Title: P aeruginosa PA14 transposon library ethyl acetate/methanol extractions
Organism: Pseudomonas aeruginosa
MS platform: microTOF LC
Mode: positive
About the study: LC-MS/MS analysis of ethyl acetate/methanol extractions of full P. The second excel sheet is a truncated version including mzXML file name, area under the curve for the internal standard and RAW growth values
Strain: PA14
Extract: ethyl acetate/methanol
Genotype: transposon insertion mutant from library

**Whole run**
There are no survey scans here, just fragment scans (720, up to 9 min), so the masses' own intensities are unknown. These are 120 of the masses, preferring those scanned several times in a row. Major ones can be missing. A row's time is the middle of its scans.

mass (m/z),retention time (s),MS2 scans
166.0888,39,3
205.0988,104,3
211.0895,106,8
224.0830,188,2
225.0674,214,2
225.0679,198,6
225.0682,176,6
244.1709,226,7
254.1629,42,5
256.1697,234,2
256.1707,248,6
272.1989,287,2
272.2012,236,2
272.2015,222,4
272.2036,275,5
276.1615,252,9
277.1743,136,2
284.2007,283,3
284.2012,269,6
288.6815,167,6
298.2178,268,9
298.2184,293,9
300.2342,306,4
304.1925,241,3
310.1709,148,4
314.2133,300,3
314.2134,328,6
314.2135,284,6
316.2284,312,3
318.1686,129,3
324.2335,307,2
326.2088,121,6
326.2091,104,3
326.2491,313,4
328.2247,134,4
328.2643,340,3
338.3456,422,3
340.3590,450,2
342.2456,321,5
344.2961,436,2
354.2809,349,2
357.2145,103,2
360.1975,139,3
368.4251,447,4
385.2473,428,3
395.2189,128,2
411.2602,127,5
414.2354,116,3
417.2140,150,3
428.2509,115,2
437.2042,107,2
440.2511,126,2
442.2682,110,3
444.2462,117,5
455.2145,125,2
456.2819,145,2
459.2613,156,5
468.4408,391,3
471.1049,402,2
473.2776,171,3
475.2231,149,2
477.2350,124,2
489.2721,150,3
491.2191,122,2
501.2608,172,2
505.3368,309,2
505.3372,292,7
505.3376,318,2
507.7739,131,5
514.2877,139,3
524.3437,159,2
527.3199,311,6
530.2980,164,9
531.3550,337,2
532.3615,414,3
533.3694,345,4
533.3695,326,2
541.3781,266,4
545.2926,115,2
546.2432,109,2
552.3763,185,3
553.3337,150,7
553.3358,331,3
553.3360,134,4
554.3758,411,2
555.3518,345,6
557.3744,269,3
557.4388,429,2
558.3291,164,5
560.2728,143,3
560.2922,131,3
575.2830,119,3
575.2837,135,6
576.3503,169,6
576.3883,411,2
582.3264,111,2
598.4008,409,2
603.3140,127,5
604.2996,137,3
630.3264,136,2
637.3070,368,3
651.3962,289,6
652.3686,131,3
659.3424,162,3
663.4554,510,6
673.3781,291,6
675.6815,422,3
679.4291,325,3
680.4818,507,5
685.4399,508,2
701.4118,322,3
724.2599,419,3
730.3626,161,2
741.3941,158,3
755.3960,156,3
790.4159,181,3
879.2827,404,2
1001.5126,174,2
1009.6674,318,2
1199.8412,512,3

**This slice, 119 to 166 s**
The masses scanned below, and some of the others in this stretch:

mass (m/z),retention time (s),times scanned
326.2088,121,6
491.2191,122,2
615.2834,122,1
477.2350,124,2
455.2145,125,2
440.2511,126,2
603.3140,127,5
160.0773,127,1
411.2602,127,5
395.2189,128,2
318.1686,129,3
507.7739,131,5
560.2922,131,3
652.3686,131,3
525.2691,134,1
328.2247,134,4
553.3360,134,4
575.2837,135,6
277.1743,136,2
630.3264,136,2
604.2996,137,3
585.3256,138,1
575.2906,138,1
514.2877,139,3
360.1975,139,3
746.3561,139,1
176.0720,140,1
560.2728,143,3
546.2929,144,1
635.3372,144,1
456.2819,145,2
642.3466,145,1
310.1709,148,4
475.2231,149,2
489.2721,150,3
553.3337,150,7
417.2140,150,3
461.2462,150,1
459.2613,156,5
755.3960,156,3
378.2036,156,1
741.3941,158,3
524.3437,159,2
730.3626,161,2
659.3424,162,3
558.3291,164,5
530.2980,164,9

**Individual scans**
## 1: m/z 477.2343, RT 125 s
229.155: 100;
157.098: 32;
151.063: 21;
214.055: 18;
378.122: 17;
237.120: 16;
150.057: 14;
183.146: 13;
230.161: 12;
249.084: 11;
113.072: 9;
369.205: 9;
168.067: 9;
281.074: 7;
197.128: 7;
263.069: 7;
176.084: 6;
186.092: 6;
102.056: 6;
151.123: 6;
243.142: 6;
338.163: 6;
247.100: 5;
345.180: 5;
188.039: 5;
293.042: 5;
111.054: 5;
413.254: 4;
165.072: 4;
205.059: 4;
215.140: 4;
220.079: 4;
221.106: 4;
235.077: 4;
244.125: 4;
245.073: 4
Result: Ion C20H37N4O7S+, likely [M+H]+ of C20H36N4O7S; structure open. A better scan would help confirm this. Estimated probability 0.75.
Assigned peaks: m/z 293.042 C9H13N2O7S+ | m/z 263.069 C9H15N2O5S+ | m/z 243.142 C13H23O2S+ | m/z 237.120 C7H17N4O5+ | m/z 229.155 C11H21N2O3+ | m/z 220.079 C12H14NOS+ | m/z 215.140 C10H19N2O3+ | m/z 214.055 C9H12NO3S+ | m/z 197.128 C10H17N2O2+ | m/z 186.092 C12H12NO+ | m/z 165.072 C10H13S+ | m/z 157.098 C7H13N2O2+ | m/z 151.123 C9H15N2+ | m/z 150.057 C5H12NO2S+ | m/z 113.072 C5H9N2O+ | m/z 111.054 C5H7N2O+ | m/z 102.056 C4H8NO2+

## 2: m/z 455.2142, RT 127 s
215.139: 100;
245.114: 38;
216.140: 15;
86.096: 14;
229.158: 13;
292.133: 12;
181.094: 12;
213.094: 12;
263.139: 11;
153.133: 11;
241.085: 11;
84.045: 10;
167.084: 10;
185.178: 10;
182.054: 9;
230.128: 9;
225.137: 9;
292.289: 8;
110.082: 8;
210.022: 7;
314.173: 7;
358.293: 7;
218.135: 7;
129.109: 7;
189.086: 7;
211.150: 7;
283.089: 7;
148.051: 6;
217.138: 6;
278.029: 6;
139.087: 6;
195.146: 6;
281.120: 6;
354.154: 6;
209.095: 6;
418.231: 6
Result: Ion C20H31N4O8+, likely [M+H]+ of C20H30N4O8; structure open. A better scan would help confirm this. Estimated probability 0.85.
Chance of each structure for C20H30N4O8 [M+H]+: CC(C)C(NC(=O)C1CCCN1C(=O)C(CCC(=O)O)NC(=O)C1CCC(=O)N1)C(=O)O (in silico) (0.13) | something else (0.87)
Assigned peaks: m/z 354.154 C17H24NO7+ | m/z 292.133 C19H18NO2+ | m/z 281.120 C18H17O3+ | m/z 263.139 C14H19N2O3+ | m/z 245.114 C10H17N2O5+ | m/z 241.085 C15H13O3+ | m/z 230.128 C13H16N3O+ | m/z 229.158 C16H21O+ | m/z 225.137 C15H17N2+ | m/z 216.140 C14H18NO+ | m/z 215.139 C10H19N2O3+ | m/z 211.150 C16H19+ | m/z 209.095 C15H13O+ | m/z 195.146 C6H19N4O3+ | m/z 189.086 C7H13N2O4+ | m/z 167.084 C13H11+ | m/z 148.051 C7H6N3O+ | m/z 139.087 C7H11N2O+ | m/z 86.096 C5H12N+ | m/z 84.045 C4H6NO+

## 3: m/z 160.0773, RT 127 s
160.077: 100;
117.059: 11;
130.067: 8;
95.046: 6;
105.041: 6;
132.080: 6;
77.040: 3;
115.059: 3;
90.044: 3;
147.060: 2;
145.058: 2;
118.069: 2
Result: Tentative composition C10H10NO+.

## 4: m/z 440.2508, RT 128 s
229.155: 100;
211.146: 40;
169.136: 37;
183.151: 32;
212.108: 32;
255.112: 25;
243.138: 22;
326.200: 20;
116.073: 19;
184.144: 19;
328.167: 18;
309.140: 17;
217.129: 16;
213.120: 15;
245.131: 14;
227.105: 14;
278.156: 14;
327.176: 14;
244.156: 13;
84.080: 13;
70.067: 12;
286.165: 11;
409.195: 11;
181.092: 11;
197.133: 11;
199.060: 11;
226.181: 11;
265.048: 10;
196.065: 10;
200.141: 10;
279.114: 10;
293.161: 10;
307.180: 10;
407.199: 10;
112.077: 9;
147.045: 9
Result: Ion C20H34N5O6+, likely [M+H]+ of C20H33N5O6; structure open. A better scan would help confirm this. Estimated probability 0.90.
Chance of each structure for C20H33N5O6 [M+H]+: CCC(C)C(N)C(=O)N1CCCC1C(=O)NC(CC(N)=O)C(=O)N1CCCC1C(=O)O (in silico) (0.05) | CC(C)CC(N)C(=O)N1CCCC1C(=O)NC(CC(N)=O)C(=O)N1CCCC1C(=O)O (in silico) (0.05) | something else (0.90)
Assigned peaks: m/z 328.167 C18H22N3O3+ | m/z 286.165 C14H24NO5+ | m/z 279.114 C17H15N2O2+ | m/z 255.112 C10H15N4O4+ | m/z 243.138 C16H19O2+ | m/z 229.155 C11H21N2O3+ | m/z 226.181 C13H24NO2+ | m/z 217.129 C8H17N4O3+ | m/z 213.120 C5H17N4O5+ | m/z 212.108 C14H14NO+ | m/z 211.146 C11H19N2O2+ | m/z 197.133 C15H17+ | m/z 184.144 C9H18N3O+ | m/z 183.151 C10H19N2O+ | m/z 181.092 C4H13N4O4+ | m/z 147.045 C9H7O2+ | m/z 112.077 C6H10NO+ | m/z 84.080 C5H10N+

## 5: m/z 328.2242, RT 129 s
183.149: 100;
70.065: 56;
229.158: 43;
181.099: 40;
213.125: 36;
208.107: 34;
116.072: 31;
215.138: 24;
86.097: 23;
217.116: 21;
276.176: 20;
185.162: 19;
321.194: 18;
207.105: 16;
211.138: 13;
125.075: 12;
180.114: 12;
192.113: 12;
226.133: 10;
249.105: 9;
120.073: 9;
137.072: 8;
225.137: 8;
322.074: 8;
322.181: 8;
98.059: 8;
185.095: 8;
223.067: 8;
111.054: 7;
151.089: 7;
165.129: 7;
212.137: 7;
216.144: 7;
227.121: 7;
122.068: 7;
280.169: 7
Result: Tentative composition C16H30N3O4+. Estimated probability 0.80.
Chance of each structure for C16H29N3O4 [M+H]+: Ile-Pro-Val, CCC(C)C(N)C(=O)N1CCCC1C(=O)NC(C(=O)O)C(C)C (0.10) | CCC(C)C(NC(=O)C1CCCN1C(=O)C(N)C(C)C)C(=O)O (0.08) | Diprotin B, CC(C)CC(NC(=O)C1CCCN1C(=O)C(N)C(C)C)C(=O)O (0.04) | Ile-Val-Pro, CCC(C)C(N)C(=O)NC(C(=O)N1CCCC1C(=O)O)C(C)C (0.04) | something else (0.74)
Assigned peaks: m/z 226.133 C14H16N3+ | m/z 225.137 C15H17N2+ | m/z 217.116 C9H17N2O4+ | m/z 215.138 C10H19N2O3+ | m/z 212.137 C10H18N3O2+ | m/z 185.095 C13H13O+ | m/z 183.149 C10H19N2O+ | m/z 181.099 C9H13N2O2+ | m/z 180.114 C9H14N3O+ | m/z 165.129 C11H17O+ | m/z 137.072 C7H9N2O+ | m/z 116.072 C5H10NO2+ | m/z 111.054 C5H7N2O+ | m/z 98.059 C5H8NO+ | m/z 86.097 C5H12N+ | m/z 70.065 C4H8N+

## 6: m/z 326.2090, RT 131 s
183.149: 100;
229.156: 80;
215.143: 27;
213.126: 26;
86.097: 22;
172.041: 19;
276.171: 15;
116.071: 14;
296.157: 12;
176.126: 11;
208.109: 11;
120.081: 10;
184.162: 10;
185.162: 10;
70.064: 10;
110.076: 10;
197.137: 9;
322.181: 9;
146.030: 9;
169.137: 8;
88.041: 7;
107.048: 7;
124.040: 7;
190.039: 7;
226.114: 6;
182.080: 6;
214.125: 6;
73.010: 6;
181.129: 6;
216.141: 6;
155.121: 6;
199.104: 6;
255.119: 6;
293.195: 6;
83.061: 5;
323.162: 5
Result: Tentative composition C16H28N3O4+. Estimated probability 0.56.
Chance of each structure for C16H27N3O4 [M+H]+: Ile-Pro-Pro, CCC(C)C(N)C(=O)N1CCCC1C(=O)N1CCCC1C(=O)O (0.19) | Pro-Ile-Pro, CCC(C)C(NC(=O)C1CCCN1)C(=O)N1CCCC1C(=O)O (0.07) | Pro-Leu-Pro, CC(C)CC(NC(=O)C1CCCN1)C(=O)N1CCCC1C(=O)O (0.06) | something else (0.68)
Assigned peaks: m/z 296.157 C14H22N3O4+ (loss of C2H6) | m/z 276.171 C15H22N3O2+ | m/z 229.156 C11H21N2O3+ (loss of C5H7NO) | m/z 215.143 C15H19O+ | m/z 214.125 C14H16NO+ | m/z 213.126 C15H17O+ | m/z 208.109 C10H14N3O2+ | m/z 183.149 C10H19N2O+ | m/z 182.080 C9H12NO3+ | m/z 176.126 C8H18NO3+ | m/z 172.041 C10H6NO2+ | m/z 124.040 C6H6NO2+ | m/z 120.081 C8H10N+ | m/z 116.071 C5H10NO2+ | m/z 86.097 C5H12N+ | m/z 83.061 C4H7N2+ | m/z 70.064 C4H8N+

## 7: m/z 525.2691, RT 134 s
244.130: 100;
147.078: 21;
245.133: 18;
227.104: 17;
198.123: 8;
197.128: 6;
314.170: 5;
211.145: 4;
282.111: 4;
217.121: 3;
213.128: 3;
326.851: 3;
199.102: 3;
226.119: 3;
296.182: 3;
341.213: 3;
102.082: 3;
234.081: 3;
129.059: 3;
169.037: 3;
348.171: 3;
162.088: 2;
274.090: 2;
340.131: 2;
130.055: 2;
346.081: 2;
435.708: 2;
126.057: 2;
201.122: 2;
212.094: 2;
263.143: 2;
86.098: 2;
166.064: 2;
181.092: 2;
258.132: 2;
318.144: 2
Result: Ion C23H37N6O8+, likely [M+H]+ of C23H36N6O8; structure open. Estimated probability 0.85. Class: Polypeptides.
Chance of each structure for C23H36N6O8 [M+H]+: CC(C)CC(NC(=O)CNC(=O)C1CCC(=O)N1)C(=O)N1CCCC1C(=O)NC(CCC(N)=O)C(=O)O (in silico) (0.06) | CCC(C)C(NC(=O)CNC(=O)C1CCC(=O)N1)C(=O)N1CCCC1C(=O)NC(CCC(N)=O)C(=O)O (in silico) (0.04) | something else (0.90)
Assigned peaks: m/z 244.130 C10H18N3O4+ | m/z 198.123 C9H16N3O2+ | m/z 197.128 C10H17N2O2+ | m/z 147.078 C5H11N2O3+

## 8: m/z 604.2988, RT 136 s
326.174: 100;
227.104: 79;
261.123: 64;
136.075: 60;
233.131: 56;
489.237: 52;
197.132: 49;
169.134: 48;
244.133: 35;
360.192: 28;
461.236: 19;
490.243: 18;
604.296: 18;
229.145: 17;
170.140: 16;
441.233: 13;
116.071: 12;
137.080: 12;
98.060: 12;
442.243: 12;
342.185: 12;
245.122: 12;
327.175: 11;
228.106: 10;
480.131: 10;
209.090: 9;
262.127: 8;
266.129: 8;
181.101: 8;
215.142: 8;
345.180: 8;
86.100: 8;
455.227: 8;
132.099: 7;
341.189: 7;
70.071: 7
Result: Likely beta-casochemotide-1, CC(C)C(NC(=O)C1CCCN1C(=O)C(N)Cc1ccc(O)cc1)C(=O)NC(CCC(=O)O)C(=O)N1CCCC1C(=O)O or a close isomer (C29H41N5O9, [M+H]+). Estimated probability 0.71. Class: Polypeptides.
Assigned peaks: m/z 604.296 C29H42N5O9+ (precursor) | m/z 489.237 C24H33N4O7+ | m/z 461.236 C23H33N4O6+ | m/z 266.129 C16H16N3O+ | m/z 261.123 C14H17N2O3+ | m/z 245.122 C9H17N4O4+ | m/z 244.133 C15H18NO2+ | m/z 227.104 C10H15N2O4+ | m/z 215.142 C15H19O+ | m/z 197.132 C15H17+ | m/z 181.101 C14H13+ | m/z 169.134 C9H17N2O+ | m/z 136.075 C8H10NO+ | m/z 116.071 C5H10NO2+ | m/z 98.060 C5H8NO+

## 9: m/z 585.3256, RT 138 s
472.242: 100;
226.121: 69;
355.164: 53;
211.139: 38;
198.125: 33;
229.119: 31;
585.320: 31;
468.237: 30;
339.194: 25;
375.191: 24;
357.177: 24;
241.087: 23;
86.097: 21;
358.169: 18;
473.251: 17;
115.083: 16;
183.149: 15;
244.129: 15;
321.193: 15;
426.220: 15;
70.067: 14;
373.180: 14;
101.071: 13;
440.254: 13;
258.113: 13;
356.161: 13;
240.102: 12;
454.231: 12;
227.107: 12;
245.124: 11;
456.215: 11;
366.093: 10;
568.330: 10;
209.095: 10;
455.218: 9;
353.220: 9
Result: Tentative composition C26H45N6O9+. A better scan would help confirm this. Estimated probability 0.57.
Assigned peaks: m/z 585.320 C26H45N6O9+ (precursor) | m/z 468.237 C22H34N3O8+ | m/z 456.215 C24H30N3O6+ | m/z 355.164 C15H23N4O6+ | m/z 339.194 C17H27N2O5+ | m/z 258.113 C15H16NO3+ | m/z 245.124 C9H17N4O4+ | m/z 244.129 C10H18N3O4+ | m/z 240.102 C15H14NO2+ | m/z 211.139 C6H19N4O4+ | m/z 209.095 C15H13O+ | m/z 198.125 C9H16N3O2+ | m/z 183.149 C10H19N2O+ | m/z 101.071 C4H9N2O+ | m/z 86.097 C5H12N+

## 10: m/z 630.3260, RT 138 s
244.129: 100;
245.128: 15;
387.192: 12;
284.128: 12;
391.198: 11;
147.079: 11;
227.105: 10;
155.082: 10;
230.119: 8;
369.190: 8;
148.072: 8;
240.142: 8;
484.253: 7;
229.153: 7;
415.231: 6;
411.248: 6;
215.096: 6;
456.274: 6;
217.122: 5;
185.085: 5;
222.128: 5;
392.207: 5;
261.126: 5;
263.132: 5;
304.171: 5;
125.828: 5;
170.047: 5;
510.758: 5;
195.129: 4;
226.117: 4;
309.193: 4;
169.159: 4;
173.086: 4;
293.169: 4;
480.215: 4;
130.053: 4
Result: Ion C30H44N7O8+, likely [M+H]+ of C30H43N7O8; structure open. Estimated probability 0.87. Class: Polypeptides. A better scan would help confirm this.
Chance of each structure for C30H43N7O8 [M+H]+: NCCCCC(NC(=O)C1CCC(=O)N1)C(=O)NC(Cc1ccccc1)C(=O)N1CCCC1C(=O)NC(CCC(N)=O)C(=O)O (in silico) (0.15) | something else (0.85)
Assigned peaks: m/z 263.132 C9H19N4O5+ | m/z 245.128 C14H17N2O2+ | m/z 229.153 C11H21N2O3+ | m/z 226.117 C10H16N3O3+ | m/z 217.122 C14H17O2+ | m/z 169.159 C11H21O+ | m/z 155.082 C7H11N2O2+ | m/z 148.072 C4H10N3O3+ | m/z 147.079 C10H11O+

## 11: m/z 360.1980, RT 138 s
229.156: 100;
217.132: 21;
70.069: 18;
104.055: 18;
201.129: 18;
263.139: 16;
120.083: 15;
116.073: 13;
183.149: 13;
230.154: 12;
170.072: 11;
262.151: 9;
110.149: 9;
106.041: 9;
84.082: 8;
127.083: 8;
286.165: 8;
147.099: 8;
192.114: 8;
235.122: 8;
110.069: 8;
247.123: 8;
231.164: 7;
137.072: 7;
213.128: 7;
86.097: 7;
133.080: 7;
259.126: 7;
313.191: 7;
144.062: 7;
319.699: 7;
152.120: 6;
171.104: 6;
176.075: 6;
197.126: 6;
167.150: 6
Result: Tentative composition C16H30N3O4S+. A better scan would help confirm this. Estimated probability 0.68.
Chance of each structure for C16H29N3O4S [M+H]+: Met-Pro-Ile, CCC(C)C(NC(=O)C1CCCN1C(=O)C(N)CCSC)C(=O)O (0.24) | Met-Pro-Leu, CSCCC(N)C(=O)N1CCCC1C(=O)NC(CC(C)C)C(=O)O (0.06) | CSCCC(N)C(=O)N1CCC(C(=O)NC(C(=O)O)C(C)C)CC1 (0.03) | something else (0.67)
Assigned peaks: m/z 263.139 C14H19N2O3+ | m/z 259.126 C15H19N2S+ | m/z 230.154 C15H20NO+ | m/z 229.156 C11H21N2O3+ | m/z 217.132 C13H17N2O+ | m/z 213.128 C15H17O+ | m/z 197.126 C10H17N2O2+ | m/z 192.114 C10H14N3O+ | m/z 183.149 C10H19N2O+ | m/z 176.075 C7H14NO2S+ | m/z 170.072 C10H8N3+ | m/z 137.072 C7H9N2O+ | m/z 133.080 C5H13N2S+ | m/z 120.083 C5H14NS+ | m/z 106.041 C5H4N3+ | m/z 86.097 C5H12N+ | m/z 84.082 C5H10N+

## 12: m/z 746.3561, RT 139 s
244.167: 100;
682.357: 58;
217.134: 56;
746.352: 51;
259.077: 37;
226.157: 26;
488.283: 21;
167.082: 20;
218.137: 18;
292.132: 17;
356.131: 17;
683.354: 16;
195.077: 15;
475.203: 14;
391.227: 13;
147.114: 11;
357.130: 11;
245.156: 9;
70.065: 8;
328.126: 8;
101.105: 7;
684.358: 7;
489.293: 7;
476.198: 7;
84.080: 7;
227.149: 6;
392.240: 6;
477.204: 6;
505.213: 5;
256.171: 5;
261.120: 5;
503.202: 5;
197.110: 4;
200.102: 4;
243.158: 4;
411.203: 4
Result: Ion C35H52N7O9S+, likely [M+H]+ of C35H51N7O9S; structure open. Estimated probability 0.83. Class: Polypeptides.
Chance of each structure for C35H51N7O9S [M+H]+: CS(=O)CCC(NC(=O)C1CCC(=O)N1)C(=O)N1CCCC1C(=O)NC(Cc1ccccc1)C(=O)N1CCCC1C(=O)NC(CCCCN)C(=O)O (in silico) (0.19) | something else (0.81)
Assigned peaks: m/z 746.352 C35H52N7O9S+ (precursor) | m/z 200.102 C8H14N3O3+ | m/z 197.110 C10H17N2S+ | m/z 195.077 C9H11N2O3+ | m/z 167.082 C8H11N2O2+ | m/z 147.114 C6H15N2O2+ | m/z 84.080 C5H10N+ | m/z 70.065 C4H8N+

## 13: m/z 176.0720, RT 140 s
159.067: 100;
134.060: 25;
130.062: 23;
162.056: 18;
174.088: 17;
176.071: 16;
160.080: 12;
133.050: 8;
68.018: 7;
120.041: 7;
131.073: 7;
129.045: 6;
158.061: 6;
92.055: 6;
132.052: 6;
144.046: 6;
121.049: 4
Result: Reads as calcium adduct ion (CaC7H15NNa+). Estimated probability 0.61.

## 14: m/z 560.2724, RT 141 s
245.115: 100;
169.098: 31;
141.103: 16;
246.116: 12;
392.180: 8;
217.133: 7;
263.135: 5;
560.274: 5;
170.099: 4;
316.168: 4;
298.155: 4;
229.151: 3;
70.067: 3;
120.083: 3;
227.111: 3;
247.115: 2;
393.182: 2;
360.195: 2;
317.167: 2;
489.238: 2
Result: Likely CC(N)C(=O)N1CCCC1C(=O)NC(Cc1ccccc1)C(=O)N1CCCC1C(=O)NC(CCC(=O)O)C(=O)O or a close isomer (C27H37N5O8, [M+H]+). Estimated probability 0.77. Class: Polypeptides.
Assigned peaks: m/z 560.274 C27H38N5O8+ (precursor) | m/z 263.135 C9H19N4O5+ | m/z 217.133 C13H17N2O+ | m/z 169.098 C8H13N2O2+ | m/z 141.103 C7H13N2O+

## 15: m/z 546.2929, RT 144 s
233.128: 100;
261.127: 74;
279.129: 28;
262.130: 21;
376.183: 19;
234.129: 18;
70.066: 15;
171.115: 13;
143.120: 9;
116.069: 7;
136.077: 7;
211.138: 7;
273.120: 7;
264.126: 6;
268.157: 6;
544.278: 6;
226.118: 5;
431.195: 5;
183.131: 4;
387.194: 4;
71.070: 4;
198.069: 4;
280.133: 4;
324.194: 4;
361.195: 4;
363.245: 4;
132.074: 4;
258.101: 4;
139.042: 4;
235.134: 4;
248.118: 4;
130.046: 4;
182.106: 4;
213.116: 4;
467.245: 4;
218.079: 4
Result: Tentatively CC(N)C(=O)NC(C(=O)N1CCCC1C(=O)NC(Cc1ccc(O)cc1)C(=O)N1CCCC1C(=O)O)C(C)C or a related isomer (C27H39N5O7, [M+H]+). Estimated probability 0.60. Class: Polypeptides.
Assigned peaks: m/z 279.129 C9H19N4O6+ | m/z 273.120 C10H17N4O5+ | m/z 261.127 C19H17O+ | m/z 233.128 C13H17N2O2+ | m/z 226.118 C10H16N3O3+ | m/z 211.138 C6H19N4O4+ | m/z 171.115 C13H15+ | m/z 136.077 C8H10NO+ | m/z 70.066 C4H8N+

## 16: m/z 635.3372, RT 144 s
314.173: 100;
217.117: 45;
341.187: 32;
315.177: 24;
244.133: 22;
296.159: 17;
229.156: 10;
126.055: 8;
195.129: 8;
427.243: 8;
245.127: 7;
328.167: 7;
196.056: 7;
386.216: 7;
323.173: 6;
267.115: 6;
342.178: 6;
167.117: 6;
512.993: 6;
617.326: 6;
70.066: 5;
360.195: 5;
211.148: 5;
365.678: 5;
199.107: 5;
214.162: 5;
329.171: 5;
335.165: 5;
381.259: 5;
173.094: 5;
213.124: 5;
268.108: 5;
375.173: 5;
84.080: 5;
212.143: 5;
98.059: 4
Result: Tentative composition C30H47N6O9+. A better scan would help confirm this. Estimated probability 0.70.
Assigned peaks: m/z 617.326 C30H45N6O8+ (loss of H2O) | m/z 268.108 C15H14N3O2+ | m/z 244.133 C15H18NO2+ | m/z 229.156 C11H21N2O3+ | m/z 213.124 C10H17N2O3+ | m/z 212.143 C15H18N+ | m/z 211.148 C16H19+ | m/z 199.107 C9H15N2O3+ | m/z 196.056 C4H10N3O6+ | m/z 167.117 C9H15N2O+ | m/z 126.055 C6H8NO2+ | m/z 84.080 C5H10N+ | m/z 70.066 C4H8N+

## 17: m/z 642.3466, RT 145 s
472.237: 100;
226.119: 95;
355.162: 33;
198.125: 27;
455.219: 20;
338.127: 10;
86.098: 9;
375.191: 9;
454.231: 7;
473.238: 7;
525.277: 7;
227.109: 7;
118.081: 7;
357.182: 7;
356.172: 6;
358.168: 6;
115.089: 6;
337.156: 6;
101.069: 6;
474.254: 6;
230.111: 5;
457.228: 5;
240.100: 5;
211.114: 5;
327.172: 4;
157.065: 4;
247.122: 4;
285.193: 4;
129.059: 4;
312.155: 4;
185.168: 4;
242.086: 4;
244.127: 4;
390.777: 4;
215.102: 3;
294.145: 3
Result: Ion C28H48N7O10+, likely [M+H]+ of C28H47N7O10; structure open. Estimated probability 0.90.
Assigned peaks: m/z 247.122 C17H15N2+ | m/z 226.119 C10H16N3O3+ | m/z 198.125 C9H16N3O2+ | m/z 157.065 C11H9O+ | m/z 86.098 C5H12N+

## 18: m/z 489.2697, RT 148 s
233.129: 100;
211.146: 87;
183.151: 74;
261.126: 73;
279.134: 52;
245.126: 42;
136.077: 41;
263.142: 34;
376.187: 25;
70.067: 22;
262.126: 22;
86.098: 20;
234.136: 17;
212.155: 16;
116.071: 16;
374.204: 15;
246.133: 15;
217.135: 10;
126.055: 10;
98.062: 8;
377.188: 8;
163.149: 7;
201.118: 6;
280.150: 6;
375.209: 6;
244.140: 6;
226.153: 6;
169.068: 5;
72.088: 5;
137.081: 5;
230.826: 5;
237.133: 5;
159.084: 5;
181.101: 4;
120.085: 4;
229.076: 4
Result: Tentatively CC(C)CC(N)C(=O)N1CCCC1C(=O)NC(Cc1ccc(O)cc1)C(=O)N1CCCC1C(=O)O or a related isomer (C25H36N4O6, [M+H]+). Estimated probability 0.52. Class: Polypeptides.
Chance of each structure for C25H36N4O6 [M+H]+: CC(C)CC(N)C(=O)N1CCCC1C(=O)NC(Cc1ccc(O)cc1)C(=O)N1CCCC1C(=O)O (0.38) | CCC(C)C(N)C(=O)N1CCCC1C(=O)NC(Cc1ccc(O)cc1)C(=O)N1CCCC1C(=O)O (in silico) (0.06) | something else (0.56)
Assigned peaks: m/z 374.204 C20H28N3O4+ | m/z 280.150 C10H22N3O6+ | m/z 279.134 C14H19N2O4+ | m/z 263.142 C19H19O+ | m/z 246.133 C11H20NO5+ | m/z 233.129 C13H17N2O2+ | m/z 229.076 C16H9N2+ | m/z 226.153 C11H20N3O2+ | m/z 217.135 C13H17N2O+ | m/z 183.151 C10H19N2O+ | m/z 181.101 C14H13+ | m/z 163.149 C12H19+ | m/z 136.077 C8H10NO+ | m/z 126.055 C6H8NO2+ | m/z 116.071 C5H10NO2+ | m/z 98.062 C5H8NO+ | m/z 86.098 C5H12N+ | m/z 70.067 C4H8N+

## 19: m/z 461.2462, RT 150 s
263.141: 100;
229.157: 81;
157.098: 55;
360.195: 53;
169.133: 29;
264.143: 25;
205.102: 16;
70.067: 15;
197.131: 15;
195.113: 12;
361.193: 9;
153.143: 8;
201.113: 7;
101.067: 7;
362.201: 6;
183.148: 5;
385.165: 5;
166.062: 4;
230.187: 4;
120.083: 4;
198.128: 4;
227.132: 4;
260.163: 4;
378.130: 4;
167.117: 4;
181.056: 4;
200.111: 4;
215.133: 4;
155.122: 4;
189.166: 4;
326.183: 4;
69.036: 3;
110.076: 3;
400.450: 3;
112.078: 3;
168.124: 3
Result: Ion C20H37N4O6S+, likely [M+H]+ of C20H36N4O6S; structure open. Estimated probability 0.81. Class: Carboxylic acids and derivatives. A better scan would help confirm this.
Chance of each structure for C20H36N4O6S [M+H]+: CCC(C)C(NC(=O)C1CCCN1C(=O)C(CCSC)NC(=O)C(N)C(C)O)C(=O)O (in silico) (0.10) | CSCCC(NC(=O)C(N)C(C)O)C(=O)N1CCCC1C(=O)NC(CC(C)C)C(=O)O (in silico) (0.05) | something else (0.85)
Assigned peaks: m/z 361.193 C15H29N4O4S+ | m/z 230.187 C11H24N3O2+ | m/z 197.131 C15H17+ | m/z 195.113 C10H15N2O2+ | m/z 183.148 C10H19N2O+ | m/z 169.133 C9H17N2O+ | m/z 157.098 C7H13N2O2+ | m/z 120.083 C5H14NS+

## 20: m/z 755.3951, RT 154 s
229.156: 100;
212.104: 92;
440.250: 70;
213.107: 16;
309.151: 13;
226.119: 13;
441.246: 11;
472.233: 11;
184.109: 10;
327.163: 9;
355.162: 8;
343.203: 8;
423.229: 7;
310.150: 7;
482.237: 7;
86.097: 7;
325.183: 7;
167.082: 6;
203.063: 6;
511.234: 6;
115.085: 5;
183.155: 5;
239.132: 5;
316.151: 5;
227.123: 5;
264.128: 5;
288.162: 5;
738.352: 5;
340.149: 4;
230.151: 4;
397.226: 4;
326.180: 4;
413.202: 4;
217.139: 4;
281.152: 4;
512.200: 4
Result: Ion C33H55N8O12+, likely [M+H]+ of C33H54N8O12; structure open. Estimated probability 0.85.
Assigned peaks: m/z 264.128 C8H18N5O5+ | m/z 239.132 C7H19N4O5+ | m/z 230.151 C10H20N3O3+ | m/z 229.156 C11H21N2O3+ | m/z 226.119 C10H16N3O3+ | m/z 212.104 C9H14N3O3+ | m/z 184.109 C8H14N3O2+ | m/z 167.082 C8H11N2O2+ | m/z 86.097 C5H12N+

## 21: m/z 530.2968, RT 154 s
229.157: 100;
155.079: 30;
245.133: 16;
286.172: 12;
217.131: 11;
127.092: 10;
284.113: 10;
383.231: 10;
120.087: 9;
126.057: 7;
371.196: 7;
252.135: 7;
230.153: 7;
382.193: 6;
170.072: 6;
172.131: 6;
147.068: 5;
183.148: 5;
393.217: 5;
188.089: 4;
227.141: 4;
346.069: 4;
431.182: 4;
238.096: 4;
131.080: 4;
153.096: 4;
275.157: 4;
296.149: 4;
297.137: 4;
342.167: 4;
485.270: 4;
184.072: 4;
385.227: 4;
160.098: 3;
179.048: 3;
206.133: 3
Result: Tentatively CCC(C)C(NC(=O)C1CCCN1C(=O)CNC(=O)C1CCCN1C(=O)C(N)Cc1ccccc1)C(=O)O or a related isomer (C27H39N5O6, [M+H]+). A better scan would help confirm this. Estimated probability 0.50.
Chance of each structure for C27H39N5O6 [M+H]+: CCC(C)C(NC(=O)C1CCCN1C(=O)CNC(=O)C1CCCN1C(=O)C(N)Cc1ccccc1)C(=O)O (0.26) | CC(C)CC(NC(=O)C1CCCN1C(=O)CNC(=O)C1CCCN1C(=O)C(N)Cc1ccccc1)C(=O)O (in silico) (0.06) | CCC(C)C(NC(=O)C1CCCN1C(=O)C(Cc1ccccc1)NC(=O)C1CCCN1C(=O)CN)C(=O)O (0.03) | something else (0.65)
Assigned peaks: m/z 297.137 C16H17N4O2+ | m/z 286.172 C8H24N5O6+ | m/z 275.157 C19H19N2+ | m/z 252.135 C12H18N3O3+ | m/z 245.133 C19H17+ | m/z 230.153 C15H20NO+ | m/z 170.072 C10H8N3+

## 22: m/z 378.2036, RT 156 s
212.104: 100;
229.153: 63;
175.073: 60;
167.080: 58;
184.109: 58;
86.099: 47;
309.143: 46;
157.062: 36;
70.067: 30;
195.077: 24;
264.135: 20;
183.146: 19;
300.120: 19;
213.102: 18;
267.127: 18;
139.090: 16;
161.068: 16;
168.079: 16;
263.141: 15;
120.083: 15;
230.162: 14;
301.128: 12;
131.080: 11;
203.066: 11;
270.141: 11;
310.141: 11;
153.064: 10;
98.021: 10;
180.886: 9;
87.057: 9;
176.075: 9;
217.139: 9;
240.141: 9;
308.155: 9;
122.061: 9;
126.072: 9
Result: Tentative composition C19H28N3O5+. A better scan would help confirm this. Estimated probability 0.78.
Assigned peaks: m/z 310.141 C14H20N3O5+ (loss of C5H8) | m/z 309.143 C15H21N2O5+ (loss of C4H7N) | m/z 300.120 C17H18NO4+ | m/z 264.135 C13H18N3O3+ | m/z 240.141 C16H18NO+ | m/z 229.153 C11H21N2O3+ | m/z 213.102 C13H13N2O+ | m/z 212.104 C9H14N3O3+ | m/z 203.066 C7H11N2O5+ | m/z 195.077 C9H11N2O3+ | m/z 184.109 C8H14N3O2+ | m/z 175.073 C6H11N2O4+ | m/z 167.080 C8H11N2O2+ | m/z 157.062 C6H9N2O3+ | m/z 153.064 C7H9N2O2+ | m/z 131.080 C5H11N2O2+ | m/z 122.061 C7H8NO+

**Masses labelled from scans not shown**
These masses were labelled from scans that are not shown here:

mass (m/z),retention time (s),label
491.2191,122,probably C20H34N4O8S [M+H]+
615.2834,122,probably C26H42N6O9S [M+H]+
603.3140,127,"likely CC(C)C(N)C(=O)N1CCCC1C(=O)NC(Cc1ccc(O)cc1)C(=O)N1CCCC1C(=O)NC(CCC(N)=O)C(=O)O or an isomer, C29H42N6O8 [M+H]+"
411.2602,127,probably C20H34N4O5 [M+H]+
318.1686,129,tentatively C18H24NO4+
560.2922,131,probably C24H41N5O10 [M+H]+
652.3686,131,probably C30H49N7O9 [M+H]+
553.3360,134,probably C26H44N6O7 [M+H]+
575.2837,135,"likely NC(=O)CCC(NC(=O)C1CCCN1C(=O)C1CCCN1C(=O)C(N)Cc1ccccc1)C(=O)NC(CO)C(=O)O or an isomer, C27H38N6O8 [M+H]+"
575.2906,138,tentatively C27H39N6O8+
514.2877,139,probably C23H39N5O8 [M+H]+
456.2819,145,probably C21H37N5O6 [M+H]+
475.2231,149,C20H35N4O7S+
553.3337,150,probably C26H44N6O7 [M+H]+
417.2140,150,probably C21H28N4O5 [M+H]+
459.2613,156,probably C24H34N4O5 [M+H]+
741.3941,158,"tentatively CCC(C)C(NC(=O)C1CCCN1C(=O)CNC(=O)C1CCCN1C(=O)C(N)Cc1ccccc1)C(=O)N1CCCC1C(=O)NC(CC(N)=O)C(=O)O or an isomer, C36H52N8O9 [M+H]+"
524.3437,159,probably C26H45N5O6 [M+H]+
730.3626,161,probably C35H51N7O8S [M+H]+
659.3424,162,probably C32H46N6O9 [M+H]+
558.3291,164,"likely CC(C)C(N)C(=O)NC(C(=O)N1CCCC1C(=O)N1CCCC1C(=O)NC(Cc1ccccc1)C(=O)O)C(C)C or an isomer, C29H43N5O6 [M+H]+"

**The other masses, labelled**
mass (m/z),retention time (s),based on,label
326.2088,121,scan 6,tentatively C16H28N3O4+
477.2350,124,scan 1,probably C20H36N4O7S [M+H]+
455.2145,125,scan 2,probably C20H30N4O8 [M+H]+
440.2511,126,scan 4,probably C20H33N5O6 [M+H]+
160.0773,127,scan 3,tentatively C10H10NO+
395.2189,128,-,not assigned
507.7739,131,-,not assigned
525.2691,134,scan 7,probably C23H36N6O8 [M+H]+
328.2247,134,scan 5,tentatively C16H30N3O4+
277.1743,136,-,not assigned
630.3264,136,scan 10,probably C30H43N7O8 [M+H]+
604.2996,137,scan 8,"likely beta-casochemotide-1 or an isomer, C29H41N5O9 [M+H]+"
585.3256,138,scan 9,tentatively C26H45N6O9+
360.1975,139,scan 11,tentatively C16H30N3O4S+
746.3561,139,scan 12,probably C35H51N7O9S [M+H]+
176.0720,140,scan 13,probably a calcium adduct ion
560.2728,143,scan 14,"likely CC(N)C(=O)N1CCCC1C(=O)NC(Cc1ccccc1)C(=O)N1CCCC1C(=O)NC(CCC(=O)O)C(=O)O or an isomer, C27H37N5O8 [M+H]+"
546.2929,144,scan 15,"tentatively CC(N)C(=O)NC(C(=O)N1CCCC1C(=O)NC(Cc1ccc(O)cc1)C(=O)N1CCCC1C(=O)O)C(C)C or an isomer, C27H39N5O7 [M+H]+"
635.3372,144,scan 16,tentatively C30H47N6O9+
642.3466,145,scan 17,probably C28H47N7O10 [M+H]+
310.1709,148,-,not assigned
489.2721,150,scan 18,"tentatively CC(C)CC(N)C(=O)N1CCCC1C(=O)NC(Cc1ccc(O)cc1)C(=O)N1CCCC1C(=O)O or an isomer, C25H36N4O6 [M+H]+"
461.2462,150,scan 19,probably C20H36N4O6S [M+H]+
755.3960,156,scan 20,probably C33H54N8O12 [M+H]+
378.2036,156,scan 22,tentatively C19H28N3O5+
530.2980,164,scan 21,"tentatively CCC(C)C(NC(=O)C1CCCN1C(=O)CNC(=O)C1CCCN1C(=O)C(N)Cc1ccccc1)C(=O)O or an isomer, C27H39N5O6 [M+H]+"